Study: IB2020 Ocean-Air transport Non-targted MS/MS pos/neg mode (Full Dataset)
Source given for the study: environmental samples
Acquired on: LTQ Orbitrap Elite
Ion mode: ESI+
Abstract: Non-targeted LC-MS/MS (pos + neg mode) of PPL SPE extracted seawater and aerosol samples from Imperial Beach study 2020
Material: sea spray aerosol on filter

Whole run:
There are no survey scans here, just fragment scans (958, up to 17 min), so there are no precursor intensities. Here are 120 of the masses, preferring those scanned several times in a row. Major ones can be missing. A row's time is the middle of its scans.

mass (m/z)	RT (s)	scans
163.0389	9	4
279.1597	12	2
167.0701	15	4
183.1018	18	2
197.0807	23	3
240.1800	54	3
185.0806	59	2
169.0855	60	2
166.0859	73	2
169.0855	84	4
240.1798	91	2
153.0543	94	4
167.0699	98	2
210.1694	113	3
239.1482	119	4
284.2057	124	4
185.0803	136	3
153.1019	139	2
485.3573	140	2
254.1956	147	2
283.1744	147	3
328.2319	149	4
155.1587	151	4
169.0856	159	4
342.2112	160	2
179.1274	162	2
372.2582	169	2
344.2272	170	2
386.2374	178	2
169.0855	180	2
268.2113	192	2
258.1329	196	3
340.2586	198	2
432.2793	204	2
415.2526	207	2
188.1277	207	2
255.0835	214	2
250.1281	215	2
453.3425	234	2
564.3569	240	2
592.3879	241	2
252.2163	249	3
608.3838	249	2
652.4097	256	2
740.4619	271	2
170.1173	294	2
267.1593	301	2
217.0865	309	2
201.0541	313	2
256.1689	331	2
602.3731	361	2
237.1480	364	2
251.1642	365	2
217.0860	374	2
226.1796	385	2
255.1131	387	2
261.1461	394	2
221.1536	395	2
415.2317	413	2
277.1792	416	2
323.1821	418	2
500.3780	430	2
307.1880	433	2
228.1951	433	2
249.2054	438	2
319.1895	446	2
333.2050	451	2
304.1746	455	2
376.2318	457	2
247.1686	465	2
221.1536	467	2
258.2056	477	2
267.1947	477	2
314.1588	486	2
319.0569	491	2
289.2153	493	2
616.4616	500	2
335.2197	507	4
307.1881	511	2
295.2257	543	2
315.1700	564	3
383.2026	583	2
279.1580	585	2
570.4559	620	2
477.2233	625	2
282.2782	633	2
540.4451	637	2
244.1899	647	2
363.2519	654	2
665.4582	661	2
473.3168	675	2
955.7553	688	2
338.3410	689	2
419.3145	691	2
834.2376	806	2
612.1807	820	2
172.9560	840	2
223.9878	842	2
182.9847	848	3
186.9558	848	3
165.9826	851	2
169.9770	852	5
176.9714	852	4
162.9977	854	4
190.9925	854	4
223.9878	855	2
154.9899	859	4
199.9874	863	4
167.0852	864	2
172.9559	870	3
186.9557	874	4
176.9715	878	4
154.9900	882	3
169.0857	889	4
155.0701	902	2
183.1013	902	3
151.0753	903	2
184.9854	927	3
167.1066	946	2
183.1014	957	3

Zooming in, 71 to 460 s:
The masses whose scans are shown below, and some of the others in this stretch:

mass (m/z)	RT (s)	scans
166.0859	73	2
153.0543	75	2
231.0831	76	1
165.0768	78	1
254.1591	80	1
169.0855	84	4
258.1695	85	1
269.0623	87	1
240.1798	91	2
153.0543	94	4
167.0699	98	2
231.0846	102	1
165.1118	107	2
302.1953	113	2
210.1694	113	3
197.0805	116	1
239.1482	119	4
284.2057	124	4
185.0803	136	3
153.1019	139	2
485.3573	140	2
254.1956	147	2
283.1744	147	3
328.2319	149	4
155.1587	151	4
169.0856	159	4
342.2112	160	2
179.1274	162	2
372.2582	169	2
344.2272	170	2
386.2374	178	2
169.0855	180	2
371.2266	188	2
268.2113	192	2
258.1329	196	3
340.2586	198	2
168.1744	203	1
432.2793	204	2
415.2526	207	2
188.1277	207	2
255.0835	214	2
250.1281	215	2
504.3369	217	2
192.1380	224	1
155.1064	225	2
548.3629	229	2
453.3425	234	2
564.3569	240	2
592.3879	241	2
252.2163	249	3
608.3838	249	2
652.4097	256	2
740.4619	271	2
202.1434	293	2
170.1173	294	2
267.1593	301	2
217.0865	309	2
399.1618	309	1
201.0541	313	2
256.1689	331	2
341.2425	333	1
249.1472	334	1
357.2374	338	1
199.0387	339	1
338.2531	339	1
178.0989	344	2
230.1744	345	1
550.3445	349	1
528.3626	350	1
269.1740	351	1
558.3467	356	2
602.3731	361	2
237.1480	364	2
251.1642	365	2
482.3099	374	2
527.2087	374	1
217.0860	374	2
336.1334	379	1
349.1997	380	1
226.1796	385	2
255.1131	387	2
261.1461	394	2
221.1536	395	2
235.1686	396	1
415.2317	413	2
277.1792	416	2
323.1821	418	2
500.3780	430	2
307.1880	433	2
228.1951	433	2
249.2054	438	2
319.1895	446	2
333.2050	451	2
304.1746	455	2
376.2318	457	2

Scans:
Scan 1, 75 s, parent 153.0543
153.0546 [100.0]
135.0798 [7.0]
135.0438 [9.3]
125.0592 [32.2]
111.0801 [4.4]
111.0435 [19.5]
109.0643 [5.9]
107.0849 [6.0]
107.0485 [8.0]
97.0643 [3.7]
Level 3: related to the [M+H-H2O]+ ion of 3,4-Dihydroxymandelic acid, O=C(O)C(O)c1ccc(O)c(O)c1, with +H2 -O (-13.9793 Da). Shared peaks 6, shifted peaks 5. That gives C8H9O3+. Treat the relationship as a lead only.
Peak formulas, by exact mass:
  153.0546 = C8H9O3+ (precursor)
  135.0438 = C8H7O2+ (loss of H2O)
  125.0592 = C7H9O2+ (loss of CO)
  111.0435 = C6H7O2+ (loss of C2H2O)
  107.0485 = C7H7O+ (loss of CH2O2)
  97.0643 = C6H9O+ (loss of C2O2)

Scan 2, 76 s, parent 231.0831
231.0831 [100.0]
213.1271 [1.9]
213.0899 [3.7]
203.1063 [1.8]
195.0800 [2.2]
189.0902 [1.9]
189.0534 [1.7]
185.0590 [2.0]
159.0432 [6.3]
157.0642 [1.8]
Reads as calcium adduct ion (CaC8H19N2OS+).

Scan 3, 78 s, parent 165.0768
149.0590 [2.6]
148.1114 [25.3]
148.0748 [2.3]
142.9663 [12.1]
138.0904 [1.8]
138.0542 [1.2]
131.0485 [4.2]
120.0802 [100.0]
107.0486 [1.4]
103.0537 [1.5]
Fragments with one fitting formula: 120.0802 C8H10N+. No confident formula. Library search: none.

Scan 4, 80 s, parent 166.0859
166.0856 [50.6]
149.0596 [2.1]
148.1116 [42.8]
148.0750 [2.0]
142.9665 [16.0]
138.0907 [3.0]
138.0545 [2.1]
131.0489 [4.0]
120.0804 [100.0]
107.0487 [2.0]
Likely Phenylalanine, NC(Cc1ccccc1)C(=O)O (C9H11NO2, [M+H]+).
Possible structures for C9H11NO2 [M+H]+ (probability):
  Phenylalanine, NC(Cc1ccccc1)C(=O)O, p=0.82
  something else, p=0.18
Peak formulas, by exact mass:
  166.0856 = C9H12NO2+ (precursor)
  131.0489 = C9H7O+ (loss of H2O + NH3)
  120.0804 = C8H10N+ phenylalanine immonium

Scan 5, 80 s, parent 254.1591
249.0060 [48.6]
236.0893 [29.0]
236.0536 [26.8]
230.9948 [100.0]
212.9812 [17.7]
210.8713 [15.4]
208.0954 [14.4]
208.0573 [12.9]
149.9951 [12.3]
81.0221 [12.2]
Composition C10H24NO6+; not identified further. This scan alone may not settle the call.

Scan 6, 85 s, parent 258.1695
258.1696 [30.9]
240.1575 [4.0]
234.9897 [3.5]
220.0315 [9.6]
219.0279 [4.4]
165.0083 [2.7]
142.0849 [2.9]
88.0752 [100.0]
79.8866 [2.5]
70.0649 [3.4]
Best ion formula, uncertain: C13H24NO4+. Another ion of the same compound would help confirm this.
Peak formulas, by exact mass:
  258.1696 = C13H24NO4+ (precursor)
  240.1575 = C13H22NO3+ (loss of H2O)
  88.0752 = C4H10NO+

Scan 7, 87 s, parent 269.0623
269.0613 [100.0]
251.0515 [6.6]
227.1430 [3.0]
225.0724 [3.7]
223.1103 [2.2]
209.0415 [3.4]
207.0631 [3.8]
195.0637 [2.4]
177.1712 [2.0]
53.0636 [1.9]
Best ion formula, uncertain: C10H14NaO7+.
Peak formulas, by exact mass:
  269.0613 = C10H14NaO7+ (precursor)
  251.0515 = C10H12NaO6+ (loss of H2O)
  225.0724 = C9H14NaO5+ (loss of CO2)
  209.0415 = C8H10NaO5+ (loss of C2H4O2)
  195.0637 = C10H11O4+

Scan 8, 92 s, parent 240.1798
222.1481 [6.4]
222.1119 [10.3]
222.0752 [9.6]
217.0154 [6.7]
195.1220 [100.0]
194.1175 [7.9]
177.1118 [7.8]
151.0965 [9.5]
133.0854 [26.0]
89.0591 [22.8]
[M+NH4]+ of C10H22O5; best candidate, uncertain: 3,6,9,12-Tetraoxatetradecan-1-ol, CCOCCOCCOCCOCCO.
Possible structures for C10H22O5 [M+NH4]+ (probability):
  3,6,9,12-Tetraoxatetradecan-1-ol, CCOCCOCCOCCOCCO, p=0.58
  something else, p=0.42
Peak formulas, by exact mass:
  195.1220 = C8H19O5+ (loss of C2H7N)
  177.1118 = C8H17O4+
  151.0965 = C6H15O4+ (loss of C4H11NO)
  89.0591 = C4H9O2+

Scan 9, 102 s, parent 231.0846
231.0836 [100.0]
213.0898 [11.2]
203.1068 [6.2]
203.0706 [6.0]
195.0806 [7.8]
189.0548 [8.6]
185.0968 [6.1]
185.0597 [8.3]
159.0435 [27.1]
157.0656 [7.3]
Reads as calcium adduct ion (CaC8H19N2OS+).

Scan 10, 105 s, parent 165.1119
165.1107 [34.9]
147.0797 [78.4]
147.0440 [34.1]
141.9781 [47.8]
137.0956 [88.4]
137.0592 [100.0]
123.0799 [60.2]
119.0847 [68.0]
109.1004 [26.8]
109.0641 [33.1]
Composition C7H17O4+; not identified further. This scan alone may not settle the call.

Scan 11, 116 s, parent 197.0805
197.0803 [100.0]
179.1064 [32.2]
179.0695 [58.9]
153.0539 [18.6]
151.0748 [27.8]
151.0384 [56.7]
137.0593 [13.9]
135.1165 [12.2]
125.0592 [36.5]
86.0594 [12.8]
Ion C10H13O4+, likely [M+H]+ of C10H12O4; structure open.
Peak formulas, by exact mass:
  197.0803 = C10H13O4+ (precursor)
  179.0695 = C10H11O3+ (loss of H2O)
  153.0539 = C8H9O3+ (loss of C2H4O)
  151.0748 = C9H11O2+ (loss of CH2O2)
  151.0384 = C8H7O3+ (loss of C2H6O)
  137.0593 = C8H9O2+ (loss of C2H4O2)
  125.0592 = C7H9O2+ (loss of C3H4O2)

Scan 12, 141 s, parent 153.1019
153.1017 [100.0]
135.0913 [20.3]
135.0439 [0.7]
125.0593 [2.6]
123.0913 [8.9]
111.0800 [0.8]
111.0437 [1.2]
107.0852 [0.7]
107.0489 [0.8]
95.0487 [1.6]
Ion C8H13N2O+, likely [M+H]+ of C8H12N2O; structure open.
Peak formulas, by exact mass:
  153.1017 = C8H13N2O+ (precursor)
  135.0913 = C8H11N2+ (loss of H2O)
  123.0913 = C7H11N2+ (loss of CH2O)
  95.0487 = C6H7O+ (loss of C2H6N2)

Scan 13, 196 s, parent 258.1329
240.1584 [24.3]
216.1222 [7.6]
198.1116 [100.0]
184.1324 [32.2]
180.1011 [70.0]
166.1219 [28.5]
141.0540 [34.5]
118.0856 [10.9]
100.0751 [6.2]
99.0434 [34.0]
Ion C12H20NO5+, likely [M+H]+ of C12H19NO5; structure open.
Peak formulas, by exact mass:
  216.1222 = C10H18NO4+ (loss of C2H2O)
  198.1116 = C10H16NO3+ (loss of C2H4O2)
  184.1324 = C10H18NO2+ (loss of C2H2O3)
  180.1011 = C10H14NO2+ (loss of C2H6O3)
  166.1219 = C10H16NO+ (loss of C2H4O4)
  141.0540 = C7H9O3+
  118.0856 = C5H12NO2+
  100.0751 = C5H10NO+
  99.0434 = C5H7O2+

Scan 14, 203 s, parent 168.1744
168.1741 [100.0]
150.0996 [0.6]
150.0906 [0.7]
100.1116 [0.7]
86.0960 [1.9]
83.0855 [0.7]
Ion C11H22N+, likely [M+H]+ of C11H21N; structure open.
Possible structures for C11H21N [M+H]+ (probability):
  1-Cyclohexylpiperidine, C1CCC(N2CCCCC2)CC1, p=0.28
  N-cyclopentylcyclohexanamine, C1CCC(NC2CCCC2)CC1, p=0.03
  N-(cyclopentylmethyl)cyclopentanamine, C1CCC(CNC2CCCC2)C1, p=0.03
  something else, p=0.66
Peak formulas, by exact mass:
  168.1741 = C11H22N+ (precursor)
  100.1116 = C6H14N+ (loss of C5H8)
  86.0960 = C5H12N+ (loss of C6H10)
  83.0855 = C6H11+ (loss of C5H11N)

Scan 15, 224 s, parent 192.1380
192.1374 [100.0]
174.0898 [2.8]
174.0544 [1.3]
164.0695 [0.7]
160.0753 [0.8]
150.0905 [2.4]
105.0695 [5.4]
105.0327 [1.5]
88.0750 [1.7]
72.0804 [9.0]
Ion C12H18NO+, likely [M+H]+ of C12H17NO; structure open.
Peak formulas, by exact mass:
  192.1374 = C12H18NO+ (precursor)
  150.0905 = C9H12NO+ (loss of C3H6)
  105.0695 = C8H9+ (loss of C4H9NO)
  105.0327 = C7H5O+ (loss of C5H13N)
  88.0750 = C4H10NO+
  72.0804 = C4H10N+

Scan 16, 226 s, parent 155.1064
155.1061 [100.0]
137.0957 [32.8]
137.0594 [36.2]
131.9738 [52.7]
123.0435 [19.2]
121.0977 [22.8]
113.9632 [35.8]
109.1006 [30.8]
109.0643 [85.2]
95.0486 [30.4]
Composition C9H15O2+; not identified further.
Peak formulas, by exact mass:
  155.1061 = C9H15O2+ (precursor)
  137.0957 = C9H13O+ (loss of H2O)
  109.1006 = C8H13+ (loss of CH2O2)
  109.0643 = C7H9O+ (loss of C2H6O)
  95.0486 = C6H7O+ (loss of C3H8O)

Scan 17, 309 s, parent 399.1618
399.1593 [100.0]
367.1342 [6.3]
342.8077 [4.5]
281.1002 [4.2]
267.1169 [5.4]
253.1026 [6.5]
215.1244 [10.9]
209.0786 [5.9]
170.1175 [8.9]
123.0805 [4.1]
Best ion formula, uncertain: C17H28NaO9+. Another ion of the same compound would help confirm this.
Peak formulas, by exact mass:
  399.1593 = C17H28NaO9+ (precursor)
  367.1342 = C16H24NaO8+ (loss of CH4O)
  281.1002 = C14H17O6+
  215.1244 = C9H20NaO4+
  123.0805 = C8H11O+

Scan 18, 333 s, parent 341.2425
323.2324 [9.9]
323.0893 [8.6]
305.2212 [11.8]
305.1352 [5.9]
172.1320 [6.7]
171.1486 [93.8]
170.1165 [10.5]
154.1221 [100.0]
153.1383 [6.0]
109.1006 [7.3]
Ion C18H33N2O4+, likely [M+H]+ of C18H32N2O4; structure open.
Peak formulas, by exact mass:
  323.2324 = C18H31N2O3+ (loss of H2O)
  305.2212 = C18H29N2O2+ (loss of 2 H2O)
  172.1320 = C9H18NO2+
  171.1486 = C9H19N2O+
  170.1165 = C9H16NO2+
  154.1221 = C9H16NO+
  153.1383 = C9H17N2+
  109.1006 = C8H13+

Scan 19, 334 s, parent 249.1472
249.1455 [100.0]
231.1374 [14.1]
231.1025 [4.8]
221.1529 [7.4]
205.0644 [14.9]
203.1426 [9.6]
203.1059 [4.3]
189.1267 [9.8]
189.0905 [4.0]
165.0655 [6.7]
Precursor loses H2O to 231.1374, CO to 221.1529, CH2O2 to 203.1426, C2H4O2 to 189.1267. No confident formula. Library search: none.

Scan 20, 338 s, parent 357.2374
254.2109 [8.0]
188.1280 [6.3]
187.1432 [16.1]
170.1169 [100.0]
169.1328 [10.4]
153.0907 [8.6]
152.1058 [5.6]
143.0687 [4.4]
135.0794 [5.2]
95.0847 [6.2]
Ion C18H33N2O5+, likely [M+H]+ of C18H32N2O5; structure open.
Possible structures for C18H32N2O5 [M+H]+ (probability):
  NC(=O)CCCCCCCC(=O)NC(=O)CCCCCCCC(=O)O (in silico), p=0.19
  something else, p=0.81
Peak formulas, by exact mass:
  254.2109 = C15H28NO2+
  188.1280 = C9H18NO3+
  187.1432 = C9H19N2O2+
  170.1169 = C9H16NO2+
  169.1328 = C9H17N2O+
  153.0907 = C9H13O2+
  152.1058 = C9H14NO+
  143.0687 = C7H11O3+
  135.0794 = C9H11O+
  95.0847 = C7H11+

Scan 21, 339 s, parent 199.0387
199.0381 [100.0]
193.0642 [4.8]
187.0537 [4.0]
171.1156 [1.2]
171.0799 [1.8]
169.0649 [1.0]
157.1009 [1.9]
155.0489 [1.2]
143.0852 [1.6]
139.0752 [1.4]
Precursor loses CO2 to 155.0489. No confident formula. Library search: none.

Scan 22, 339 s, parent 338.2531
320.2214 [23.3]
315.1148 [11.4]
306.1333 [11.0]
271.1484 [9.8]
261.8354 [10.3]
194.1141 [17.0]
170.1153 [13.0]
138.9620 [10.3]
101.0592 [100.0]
Best ion formula, uncertain: C16H36NO6+. Another ion of the same compound would help confirm this.
Peak formulas, by exact mass:
  101.0592 = C5H9O2+

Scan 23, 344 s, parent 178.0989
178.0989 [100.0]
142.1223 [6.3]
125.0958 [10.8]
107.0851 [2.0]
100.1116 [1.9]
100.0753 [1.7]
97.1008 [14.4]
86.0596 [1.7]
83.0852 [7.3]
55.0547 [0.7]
[M+H]+ of C8H16ClNO; best candidate, uncertain: 8-chlorooctanamide, NC(=O)CCCCCCCCl.
Possible structures for C8H16ClNO [M+H]+ (probability):
  8-chlorooctanamide, NC(=O)CCCCCCCCl, p=0.64
  something else, p=0.36
Peak formulas, by exact mass:
  178.0989 = C8H17ClNO+ (precursor)
  142.1223 = C8H16NO+ (loss of HCl)
  100.1116 = C6H14N+ (loss of C2H3ClO)
  100.0753 = C5H10NO+ (loss of C3H7Cl)
  97.1008 = C7H13+ (loss of CH4ClNO)
  86.0596 = C4H8NO+ (loss of C4H9Cl)
  83.0852 = C6H11+ (loss of C2H6ClNO)
  55.0547 = C4H7+

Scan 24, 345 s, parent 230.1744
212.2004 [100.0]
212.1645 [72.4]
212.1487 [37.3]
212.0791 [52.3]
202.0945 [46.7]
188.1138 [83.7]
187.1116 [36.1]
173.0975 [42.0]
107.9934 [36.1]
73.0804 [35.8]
Best ion formula, uncertain: C12H24NO3+.

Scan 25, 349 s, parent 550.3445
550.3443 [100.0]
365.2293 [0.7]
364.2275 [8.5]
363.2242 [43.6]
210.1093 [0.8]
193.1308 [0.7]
Best ion formula, uncertain: C27H49N3NaO7+.
Peak formulas, by exact mass:
  550.3443 = C27H49N3NaO7+ (precursor)
  363.2242 = C18H32N2NaO4+

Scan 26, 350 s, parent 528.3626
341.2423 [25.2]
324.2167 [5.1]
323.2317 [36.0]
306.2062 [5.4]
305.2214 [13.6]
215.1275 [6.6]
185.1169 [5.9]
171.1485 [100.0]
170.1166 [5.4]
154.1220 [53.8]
Fragments with one fitting formula: 171.1485 C9H19N2O+, 170.1166 C9H16NO2+, 154.1220 C9H16NO+. Tentative formulas, best first: C27H50N3O7+ 0.14. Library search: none.

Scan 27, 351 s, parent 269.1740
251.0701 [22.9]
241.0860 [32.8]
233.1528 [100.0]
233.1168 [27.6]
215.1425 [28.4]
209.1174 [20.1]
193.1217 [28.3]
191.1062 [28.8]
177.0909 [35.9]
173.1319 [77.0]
Ion C15H25O4+, likely [M+H]+ of C15H24O4; structure open.
Peak formulas, by exact mass:
  233.1528 = C15H21O2+ (loss of 2 H2O)
  215.1425 = C15H19O+ (loss of 3 H2O)
  193.1217 = C12H17O2+ (loss of C3H8O2)
  191.1062 = C12H15O2+
  173.1319 = C13H17+

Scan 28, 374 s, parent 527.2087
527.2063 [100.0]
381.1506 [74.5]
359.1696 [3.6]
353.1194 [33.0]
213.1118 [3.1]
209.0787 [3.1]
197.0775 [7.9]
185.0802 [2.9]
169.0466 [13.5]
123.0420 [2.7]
Ion C23H36NaO12+, likely [M+Na]+ of C23H36O12; structure open.
Peak formulas, by exact mass:
  527.2063 = C23H36NaO12+ (precursor)
  381.1506 = C17H26NaO8+
  359.1696 = C17H27O8+
  353.1194 = C15H22NaO8+
  213.1118 = C11H17O4+
  197.0775 = C8H14NaO4+
  169.0466 = C6H10NaO4+

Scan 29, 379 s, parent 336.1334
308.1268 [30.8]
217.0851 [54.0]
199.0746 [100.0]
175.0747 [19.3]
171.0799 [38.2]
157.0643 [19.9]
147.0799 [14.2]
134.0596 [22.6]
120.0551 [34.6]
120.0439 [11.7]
Ion C19H18N3O3+, likely [M+H]+ of C19H17N3O3; structure open.
Peak formulas, by exact mass:
  217.0851 = C13H13O3+
  199.0746 = C13H11O2+
  175.0747 = C11H11O2+
  171.0799 = C12H11O+
  157.0643 = C11H9O+
  147.0799 = C10H11O+
  134.0596 = C8H8NO+
  120.0551 = C6H6N3+
  120.0439 = C7H6NO+

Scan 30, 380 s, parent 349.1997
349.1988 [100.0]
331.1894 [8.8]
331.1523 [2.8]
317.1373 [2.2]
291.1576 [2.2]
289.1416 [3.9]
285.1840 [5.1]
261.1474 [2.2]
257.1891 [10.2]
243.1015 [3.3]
Ion C20H29O5+, likely [M+H]+ of C20H28O5; structure open.
Peak formulas, by exact mass:
  349.1988 = C20H29O5+ (precursor)
  331.1894 = C20H27O4+ (loss of H2O)
  291.1576 = C17H23O4+ (loss of C3H6O)
  289.1416 = C17H21O4+ (loss of C3H8O)
  285.1840 = C19H25O2+ (loss of CH2O2 + H2O)
  261.1474 = C16H21O3+ (loss of C4H8O2)
  257.1891 = C18H25O+ (loss of C2H4O4)

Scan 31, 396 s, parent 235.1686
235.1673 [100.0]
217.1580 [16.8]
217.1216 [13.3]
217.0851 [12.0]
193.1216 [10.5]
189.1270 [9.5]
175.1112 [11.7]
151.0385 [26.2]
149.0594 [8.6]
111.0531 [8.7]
Composition C15H23O2+; not identified further. This scan alone may not settle the call.
Peak formulas, by exact mass:
  235.1673 = C15H23O2+ (precursor)
  217.1580 = C15H21O+ (loss of H2O)
  193.1216 = C12H17O2+ (loss of C3H6)
  189.1270 = C13H17O+ (loss of C2H6O)
  175.1112 = C12H15O+ (loss of C3H8O)
  149.0594 = C9H9O2+ (loss of C6H14)

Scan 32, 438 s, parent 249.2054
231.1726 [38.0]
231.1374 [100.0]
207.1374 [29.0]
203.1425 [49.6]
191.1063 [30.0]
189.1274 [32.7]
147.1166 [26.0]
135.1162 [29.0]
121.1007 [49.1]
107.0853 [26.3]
Best ion formula, uncertain: C13H29O4+. This spectrum alone may not be enough to confirm it.

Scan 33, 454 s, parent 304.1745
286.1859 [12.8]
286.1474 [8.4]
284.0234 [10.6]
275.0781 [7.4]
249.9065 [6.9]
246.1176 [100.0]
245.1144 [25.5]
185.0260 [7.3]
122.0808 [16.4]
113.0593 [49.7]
Best ion formula, uncertain: C14H26NO6+. This scan alone may not settle the call.

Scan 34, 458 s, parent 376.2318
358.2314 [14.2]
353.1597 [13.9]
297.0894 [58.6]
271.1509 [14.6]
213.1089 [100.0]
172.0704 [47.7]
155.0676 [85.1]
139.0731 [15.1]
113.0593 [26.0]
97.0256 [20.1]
Fragments with one fitting formula: 172.0704 C6H10N3O3+, 113.0593 C6H9O2+. No confident formula. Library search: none.

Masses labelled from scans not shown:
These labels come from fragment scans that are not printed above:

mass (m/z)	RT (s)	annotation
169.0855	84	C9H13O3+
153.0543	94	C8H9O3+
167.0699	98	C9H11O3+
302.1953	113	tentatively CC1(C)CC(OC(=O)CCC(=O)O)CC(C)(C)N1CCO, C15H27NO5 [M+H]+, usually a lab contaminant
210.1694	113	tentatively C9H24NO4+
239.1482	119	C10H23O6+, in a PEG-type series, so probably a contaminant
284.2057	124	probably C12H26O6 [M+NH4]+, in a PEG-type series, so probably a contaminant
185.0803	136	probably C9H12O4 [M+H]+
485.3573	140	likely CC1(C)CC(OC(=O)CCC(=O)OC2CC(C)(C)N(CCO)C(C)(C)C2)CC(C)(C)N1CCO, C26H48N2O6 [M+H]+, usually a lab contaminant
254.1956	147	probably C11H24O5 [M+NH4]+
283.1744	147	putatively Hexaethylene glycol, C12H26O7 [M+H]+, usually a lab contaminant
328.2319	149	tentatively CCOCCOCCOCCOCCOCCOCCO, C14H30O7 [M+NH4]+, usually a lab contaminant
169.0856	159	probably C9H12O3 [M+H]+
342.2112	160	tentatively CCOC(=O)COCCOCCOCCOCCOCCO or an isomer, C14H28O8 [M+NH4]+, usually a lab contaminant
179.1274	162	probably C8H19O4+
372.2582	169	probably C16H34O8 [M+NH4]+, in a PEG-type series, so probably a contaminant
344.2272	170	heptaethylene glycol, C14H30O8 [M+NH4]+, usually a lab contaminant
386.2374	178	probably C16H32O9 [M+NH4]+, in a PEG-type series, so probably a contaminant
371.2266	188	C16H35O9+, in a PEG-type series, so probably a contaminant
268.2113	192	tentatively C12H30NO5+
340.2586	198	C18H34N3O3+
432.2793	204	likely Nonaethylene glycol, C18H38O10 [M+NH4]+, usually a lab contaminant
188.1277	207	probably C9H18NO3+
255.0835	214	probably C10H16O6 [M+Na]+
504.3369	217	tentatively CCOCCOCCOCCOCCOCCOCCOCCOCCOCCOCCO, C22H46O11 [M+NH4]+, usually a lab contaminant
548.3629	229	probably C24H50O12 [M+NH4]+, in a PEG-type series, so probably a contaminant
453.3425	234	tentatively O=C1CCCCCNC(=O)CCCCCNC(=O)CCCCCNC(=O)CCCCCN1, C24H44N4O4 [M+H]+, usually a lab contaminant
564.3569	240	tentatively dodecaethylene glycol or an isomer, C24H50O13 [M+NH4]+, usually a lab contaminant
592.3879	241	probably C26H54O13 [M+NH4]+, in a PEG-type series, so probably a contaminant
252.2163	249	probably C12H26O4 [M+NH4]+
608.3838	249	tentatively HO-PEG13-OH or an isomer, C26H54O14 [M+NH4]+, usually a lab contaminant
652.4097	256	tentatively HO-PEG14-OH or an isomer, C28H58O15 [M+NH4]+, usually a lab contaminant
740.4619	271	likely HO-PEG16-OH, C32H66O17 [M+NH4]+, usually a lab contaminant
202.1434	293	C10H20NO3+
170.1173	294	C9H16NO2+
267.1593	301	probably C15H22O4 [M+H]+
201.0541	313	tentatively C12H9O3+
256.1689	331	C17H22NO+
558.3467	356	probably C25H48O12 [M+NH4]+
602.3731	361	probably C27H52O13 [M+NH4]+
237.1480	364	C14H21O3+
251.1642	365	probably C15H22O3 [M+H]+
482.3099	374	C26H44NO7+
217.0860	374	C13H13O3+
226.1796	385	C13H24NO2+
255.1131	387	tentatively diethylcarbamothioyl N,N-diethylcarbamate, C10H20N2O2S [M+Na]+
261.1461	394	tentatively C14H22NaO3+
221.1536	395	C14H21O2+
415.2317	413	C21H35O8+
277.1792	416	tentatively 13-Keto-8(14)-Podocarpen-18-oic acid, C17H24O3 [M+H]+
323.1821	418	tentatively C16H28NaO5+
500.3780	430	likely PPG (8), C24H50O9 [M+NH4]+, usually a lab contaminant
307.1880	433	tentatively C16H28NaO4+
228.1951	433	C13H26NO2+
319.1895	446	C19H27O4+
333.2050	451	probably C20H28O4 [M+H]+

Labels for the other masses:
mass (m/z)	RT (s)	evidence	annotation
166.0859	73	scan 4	likely Phenylalanine, C9H11NO2 [M+H]+
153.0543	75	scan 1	C8H9O3+
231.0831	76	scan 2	probably a calcium adduct ion
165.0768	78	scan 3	unassigned
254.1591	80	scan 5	probably C10H24NO6+
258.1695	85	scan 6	tentatively C13H24NO4+
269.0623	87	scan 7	tentatively C10H14NaO7+
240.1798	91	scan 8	tentatively 3,6,9,12-Tetraoxatetradecan-1-ol, C10H22O5 [M+NH4]+, usually a lab contaminant
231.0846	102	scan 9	probably a calcium adduct ion
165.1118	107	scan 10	probably C7H17O4+
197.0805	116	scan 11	probably C10H12O4 [M+H]+
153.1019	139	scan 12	probably C8H12N2O [M+H]+
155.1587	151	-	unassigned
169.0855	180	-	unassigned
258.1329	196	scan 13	probably C12H19NO5 [M+H]+
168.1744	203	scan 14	probably C11H21N [M+H]+
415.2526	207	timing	probably [M+H]+ of the molecule that gives 432.2793 (likely Nonaethylene glycol), usually a lab contaminant
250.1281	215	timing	probably [M+NH4]+ of the molecule that gives 255.0835 (C10H16O6)
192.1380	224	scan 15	probably C12H17NO [M+H]+
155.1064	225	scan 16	C9H15O2+
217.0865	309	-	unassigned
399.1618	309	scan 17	tentatively C17H28NaO9+
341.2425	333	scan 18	probably C18H32N2O4 [M+H]+
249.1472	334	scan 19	unassigned
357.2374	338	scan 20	probably C18H32N2O5 [M+H]+
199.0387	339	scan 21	unassigned
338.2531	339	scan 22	tentatively C16H36NO6+
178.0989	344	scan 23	tentatively 8-chlorooctanamide, C8H16ClNO [M+H]+
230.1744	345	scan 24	tentatively C12H24NO3+
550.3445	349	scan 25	tentatively C27H49N3NaO7+
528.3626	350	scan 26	unassigned
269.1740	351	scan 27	probably C15H24O4 [M+H]+
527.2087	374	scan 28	probably C23H36O12 [M+Na]+
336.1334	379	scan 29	probably C19H17N3O3 [M+H]+
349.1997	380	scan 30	probably C20H28O5 [M+H]+
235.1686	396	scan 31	probably C15H23O2+
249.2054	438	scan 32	tentatively C13H29O4+
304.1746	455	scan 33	tentatively C14H26NO6+
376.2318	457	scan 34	unassigned

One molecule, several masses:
- At 204 s, 2 masses probably come from one molecule, likely Nonaethylene glycol (C18H38O10), usually a lab contaminant: 432.2793 [M+NH4]+ and 415.2526 [M+H]+.
- At 214 s, 2 masses probably come from one molecule, C10H16O6: 255.0835 [M+Na]+ and 250.1281 [M+NH4]+.